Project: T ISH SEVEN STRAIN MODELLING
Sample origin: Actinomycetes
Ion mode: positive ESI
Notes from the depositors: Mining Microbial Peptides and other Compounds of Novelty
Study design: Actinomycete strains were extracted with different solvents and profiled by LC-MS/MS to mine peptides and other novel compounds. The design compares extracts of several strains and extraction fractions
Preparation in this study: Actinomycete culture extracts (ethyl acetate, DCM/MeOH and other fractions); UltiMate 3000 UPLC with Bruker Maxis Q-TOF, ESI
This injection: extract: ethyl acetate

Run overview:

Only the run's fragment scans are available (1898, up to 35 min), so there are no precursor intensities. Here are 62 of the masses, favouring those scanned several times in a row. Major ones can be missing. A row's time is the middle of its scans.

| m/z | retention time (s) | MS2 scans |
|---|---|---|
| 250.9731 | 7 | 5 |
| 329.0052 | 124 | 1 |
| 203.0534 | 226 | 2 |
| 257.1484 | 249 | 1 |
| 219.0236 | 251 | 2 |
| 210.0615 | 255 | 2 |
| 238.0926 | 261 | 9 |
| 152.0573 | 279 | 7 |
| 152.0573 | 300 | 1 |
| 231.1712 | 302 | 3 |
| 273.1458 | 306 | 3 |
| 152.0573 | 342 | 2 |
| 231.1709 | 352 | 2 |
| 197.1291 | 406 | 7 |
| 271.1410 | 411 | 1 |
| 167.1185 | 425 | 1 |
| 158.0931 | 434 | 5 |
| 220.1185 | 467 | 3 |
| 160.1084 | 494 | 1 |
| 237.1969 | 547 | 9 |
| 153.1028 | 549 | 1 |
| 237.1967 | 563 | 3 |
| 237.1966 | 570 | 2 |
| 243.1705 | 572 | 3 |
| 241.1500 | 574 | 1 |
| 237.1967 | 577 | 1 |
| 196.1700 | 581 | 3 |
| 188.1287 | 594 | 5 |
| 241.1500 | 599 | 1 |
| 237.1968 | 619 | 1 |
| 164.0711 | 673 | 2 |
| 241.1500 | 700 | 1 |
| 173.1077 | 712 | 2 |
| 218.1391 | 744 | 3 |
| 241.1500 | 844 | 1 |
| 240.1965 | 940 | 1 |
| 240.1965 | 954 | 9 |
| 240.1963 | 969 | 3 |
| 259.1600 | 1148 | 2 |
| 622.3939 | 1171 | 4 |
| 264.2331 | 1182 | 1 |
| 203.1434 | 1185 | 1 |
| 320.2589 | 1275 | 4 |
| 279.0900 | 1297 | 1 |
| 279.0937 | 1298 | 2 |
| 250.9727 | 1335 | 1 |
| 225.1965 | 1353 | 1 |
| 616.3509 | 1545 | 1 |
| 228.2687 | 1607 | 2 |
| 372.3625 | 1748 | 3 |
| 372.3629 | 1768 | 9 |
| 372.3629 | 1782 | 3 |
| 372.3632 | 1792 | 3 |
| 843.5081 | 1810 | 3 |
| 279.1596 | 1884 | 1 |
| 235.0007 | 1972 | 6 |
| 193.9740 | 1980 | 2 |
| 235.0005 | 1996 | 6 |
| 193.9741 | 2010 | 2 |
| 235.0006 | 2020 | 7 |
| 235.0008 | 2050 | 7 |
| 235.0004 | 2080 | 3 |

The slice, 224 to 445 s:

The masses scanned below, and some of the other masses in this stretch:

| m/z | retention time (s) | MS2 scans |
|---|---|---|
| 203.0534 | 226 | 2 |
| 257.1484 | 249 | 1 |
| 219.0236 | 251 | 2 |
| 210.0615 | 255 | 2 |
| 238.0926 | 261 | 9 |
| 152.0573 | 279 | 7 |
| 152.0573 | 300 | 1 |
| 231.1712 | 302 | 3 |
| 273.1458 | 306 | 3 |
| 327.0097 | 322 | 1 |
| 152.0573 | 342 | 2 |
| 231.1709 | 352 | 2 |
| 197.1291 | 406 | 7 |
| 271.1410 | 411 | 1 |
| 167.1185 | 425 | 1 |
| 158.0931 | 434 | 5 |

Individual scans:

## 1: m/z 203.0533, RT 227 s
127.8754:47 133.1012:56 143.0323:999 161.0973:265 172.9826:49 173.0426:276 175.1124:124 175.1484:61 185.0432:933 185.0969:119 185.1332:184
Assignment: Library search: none. Tentative formulas, best first: C8H11O6+, score 0.86. Top candidate: [M+H]+ of C8H10O6. Under C8H11O6+: fragments: 185.0432 C8H9O5+, 173.0426 C7H9O5+, 143.0323 C6H7O4+. Neutral losses: H2O to 185.0432, CH2O to 173.0426, C2H4O2 to 143.0323.

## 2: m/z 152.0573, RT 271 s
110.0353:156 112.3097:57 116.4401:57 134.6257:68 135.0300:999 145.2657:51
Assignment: Ion formula C5H6N5O+; adduct and structure open.
Fragment ions:
  110.0353 C4H4N3O+ loss of CH2N2
  135.0300 C5H3N4O+ loss of NH3

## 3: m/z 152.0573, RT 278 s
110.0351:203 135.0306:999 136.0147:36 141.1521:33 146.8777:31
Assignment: Ion formula C5H6N5O+; adduct and structure open.
Fragment ions:
  110.0351 C4H4N3O+ loss of CH2N2
  135.0306 C5H3N4O+ loss of NH3

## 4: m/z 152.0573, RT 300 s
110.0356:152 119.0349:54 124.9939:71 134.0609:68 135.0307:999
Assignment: Ion formula C5H6N5O+; adduct and structure open.
Fragment ions:
  110.0356 C4H4N3O+ loss of CH2N2
  135.0307 C5H3N4O+ loss of NH3

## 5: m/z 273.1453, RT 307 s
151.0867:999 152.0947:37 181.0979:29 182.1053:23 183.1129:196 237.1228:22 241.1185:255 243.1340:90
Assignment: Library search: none. Tentative formulas, best first: C12H21N2O5+, score 0.31. Neutral losses: CH4O to 241.1185.

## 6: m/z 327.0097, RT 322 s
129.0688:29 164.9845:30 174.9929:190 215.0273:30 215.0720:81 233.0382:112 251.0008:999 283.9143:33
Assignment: Best ion formula, uncertain: C9H19Cl3O4P+.

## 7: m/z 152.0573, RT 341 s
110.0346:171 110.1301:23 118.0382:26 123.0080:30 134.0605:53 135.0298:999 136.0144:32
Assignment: Ion formula C5H6N5O+; adduct and structure open. Likely class: Imidazopyrimidines.
Fragment ions:
  110.0346 C4H4N3O+ loss of CH2N2
  135.0298 C5H3N4O+ loss of NH3

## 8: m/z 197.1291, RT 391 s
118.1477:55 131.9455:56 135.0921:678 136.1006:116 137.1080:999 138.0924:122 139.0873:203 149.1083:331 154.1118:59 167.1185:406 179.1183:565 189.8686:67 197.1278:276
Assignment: Ion formula C10H17N2O2+; adduct and structure open.
Fragment ions:
  135.0921 C8H11N2+ loss of C2H6O2
  137.1080 C8H13N2+ loss of C2H4O2
  139.0873 C7H11N2O+ loss of C3H6O
  149.1083 C9H13N2+ loss of CH4O2
  167.1185 C9H15N2O+ loss of CH2O
  179.1183 C10H15N2O+ loss of H2O
  197.1278 C10H17N2O2+ (precursor)

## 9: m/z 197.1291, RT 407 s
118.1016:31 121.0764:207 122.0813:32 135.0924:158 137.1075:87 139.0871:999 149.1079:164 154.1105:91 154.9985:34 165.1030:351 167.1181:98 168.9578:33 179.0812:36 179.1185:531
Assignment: Best ion formula, uncertain: C10H17N2O2+.
Fragment ions:
  121.0764 C7H9N2+ loss of C3H8O2
  135.0924 C8H11N2+ loss of C2H6O2
  137.1075 C8H13N2+ loss of C2H4O2
  139.0871 C7H11N2O+ loss of C3H6O
  149.1079 C9H13N2+ loss of CH4O2
  165.1030 C9H13N2O+ loss of CH4O
  167.1181 C9H15N2O+ loss of CH2O
  179.1185 C10H15N2O+ loss of H2O

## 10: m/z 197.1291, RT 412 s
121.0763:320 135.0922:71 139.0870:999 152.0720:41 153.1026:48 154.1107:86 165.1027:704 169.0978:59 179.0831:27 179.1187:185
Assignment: Best ion formula, uncertain: C10H17N2O2+.
Fragment ions:
  121.0763 C7H9N2+ loss of C3H8O2
  135.0922 C8H11N2+ loss of C2H6O2
  139.0870 C7H11N2O+ loss of C3H6O
  153.1026 C8H13N2O+ loss of C2H4O
  165.1027 C9H13N2O+ loss of CH4O
  169.0978 C8H13N2O2+ loss of C2H4
  179.1187 C10H15N2O+ loss of H2O

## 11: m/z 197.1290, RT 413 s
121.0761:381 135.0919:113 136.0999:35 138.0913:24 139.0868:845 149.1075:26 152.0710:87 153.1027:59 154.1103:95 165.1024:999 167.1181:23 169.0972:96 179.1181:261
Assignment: Best ion formula, uncertain: C10H17N2O2+.
Fragment ions:
  121.0761 C7H9N2+ loss of C3H8O2
  135.0919 C8H11N2+ loss of C2H6O2
  139.0868 C7H11N2O+ loss of C3H6O
  152.0710 C8H10NO2+ loss of C2H7N
  153.1027 C8H13N2O+ loss of C2H4O
  165.1024 C9H13N2O+ loss of CH4O
  169.0972 C8H13N2O2+ loss of C2H4
  179.1181 C10H15N2O+ loss of H2O

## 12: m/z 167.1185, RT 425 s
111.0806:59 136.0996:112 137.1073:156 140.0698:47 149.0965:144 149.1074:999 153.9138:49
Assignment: C9H15N2O+; most likely C9H14N2O as [M+H]+. No structure assigned.
Fragment ions:
  111.0806 C7H11O+ loss of C2H4N2
  137.1073 C8H13N2+ loss of CH2O
  149.1074 C9H13N2+ loss of H2O

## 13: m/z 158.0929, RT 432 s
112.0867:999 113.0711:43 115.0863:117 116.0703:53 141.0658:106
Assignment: C6H12N3O2+; most likely C6H11N3O2 as [M+H]+. No structure assigned.
Possible structures for C6H11N3O2 [M+H]+ (probability):
  2-amino-5-(cyanoamino)pentanoic acid, N#CNCCCC(N)C(=O)O: 39%
  NC1=NCCCC(C(=O)O)N1: 10%
  not listed: 51%
Fragment ions:
  112.0867 C5H10N3+ loss of CH2O2
  113.0711 C5H9N2O+ loss of CH3NO
  115.0863 C5H11N2O+ loss of HNCO
  116.0703 C5H10NO2+ loss of CH2N2
  141.0658 C6H9N2O2+ loss of NH3

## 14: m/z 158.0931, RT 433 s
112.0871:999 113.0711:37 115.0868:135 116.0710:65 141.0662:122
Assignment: C6H12N3O2+; most likely C6H11N3O2 as [M+H]+. No structure assigned.
Possible structures for C6H11N3O2 [M+H]+ (probability):
  2-amino-5-(cyanoamino)pentanoic acid, N#CNCCCC(N)C(=O)O: 39%
  NC1=NCCCC(C(=O)O)N1: 10%
  not listed: 51%
Fragment ions:
  112.0871 C5H10N3+ loss of CH2O2
  115.0868 C5H11N2O+ loss of HNCO
  116.0710 C5H10NO2+ loss of CH2N2
  141.0662 C6H9N2O2+ loss of NH3

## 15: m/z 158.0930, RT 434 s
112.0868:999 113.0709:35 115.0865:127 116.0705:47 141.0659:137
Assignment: C6H12N3O2+; most likely C6H11N3O2 as [M+H]+. No structure assigned.
Possible structures for C6H11N3O2 [M+H]+ (probability):
  2-amino-5-(cyanoamino)pentanoic acid, N#CNCCCC(N)C(=O)O: 39%
  NC1=NCCCC(C(=O)O)N1: 10%
  not listed: 51%
Fragment ions:
  112.0868 C5H10N3+ loss of CH2O2
  115.0865 C5H11N2O+ loss of HNCO
  116.0705 C5H10NO2+ loss of CH2N2
  141.0659 C6H9N2O2+ loss of NH3

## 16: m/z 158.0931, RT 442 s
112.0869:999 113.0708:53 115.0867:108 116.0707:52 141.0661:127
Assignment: C6H12N3O2+; most likely C6H11N3O2 as [M+H]+. No structure assigned.
Possible structures for C6H11N3O2 [M+H]+ (probability):
  2-amino-5-(cyanoamino)pentanoic acid, N#CNCCCC(N)C(=O)O: 39%
  NC1=NCCCC(C(=O)O)N1: 10%
  not listed: 51%
Fragment ions:
  112.0869 C5H10N3+ loss of CH2O2
  113.0708 C5H9N2O+ loss of CH3NO
  115.0867 C5H11N2O+ loss of HNCO
  116.0707 C5H10NO2+ loss of CH2N2
  141.0661 C6H9N2O2+ loss of NH3

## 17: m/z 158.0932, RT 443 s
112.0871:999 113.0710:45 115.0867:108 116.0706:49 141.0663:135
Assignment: C6H12N3O2+; most likely C6H11N3O2 as [M+H]+. No structure assigned.
Possible structures for C6H11N3O2 [M+H]+ (probability):
  2-amino-5-(cyanoamino)pentanoic acid, N#CNCCCC(N)C(=O)O: 39%
  NC1=NCCCC(C(=O)O)N1: 10%
  not listed: 51%
Fragment ions:
  112.0871 C5H10N3+ loss of CH2O2
  113.0710 C5H9N2O+ loss of CH3NO
  115.0867 C5H11N2O+ loss of HNCO
  116.0706 C5H10NO2+ loss of CH2N2
  141.0663 C6H9N2O2+ loss of NH3

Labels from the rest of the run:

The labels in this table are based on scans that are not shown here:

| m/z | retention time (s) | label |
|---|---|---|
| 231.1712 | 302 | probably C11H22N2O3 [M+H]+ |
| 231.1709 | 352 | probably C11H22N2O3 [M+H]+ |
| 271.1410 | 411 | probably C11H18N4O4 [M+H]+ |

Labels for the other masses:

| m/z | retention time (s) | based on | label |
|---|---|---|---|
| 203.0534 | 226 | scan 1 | unassigned |
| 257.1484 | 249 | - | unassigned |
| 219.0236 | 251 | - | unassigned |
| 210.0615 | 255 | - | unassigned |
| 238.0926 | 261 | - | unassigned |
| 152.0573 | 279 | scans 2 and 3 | C5H6N5O+ |
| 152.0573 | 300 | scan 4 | C5H6N5O+ |
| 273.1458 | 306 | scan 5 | unassigned |
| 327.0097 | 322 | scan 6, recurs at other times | tentatively C9H19Cl3O4P+ (perhaps background, or a peak's tail) |
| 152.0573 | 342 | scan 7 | C5H6N5O+ |
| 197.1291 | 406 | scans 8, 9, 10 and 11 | C10H17N2O2+ |
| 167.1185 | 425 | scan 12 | probably C9H14N2O [M+H]+ |
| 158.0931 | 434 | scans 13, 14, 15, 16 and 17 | probably C6H11N3O2 [M+H]+ |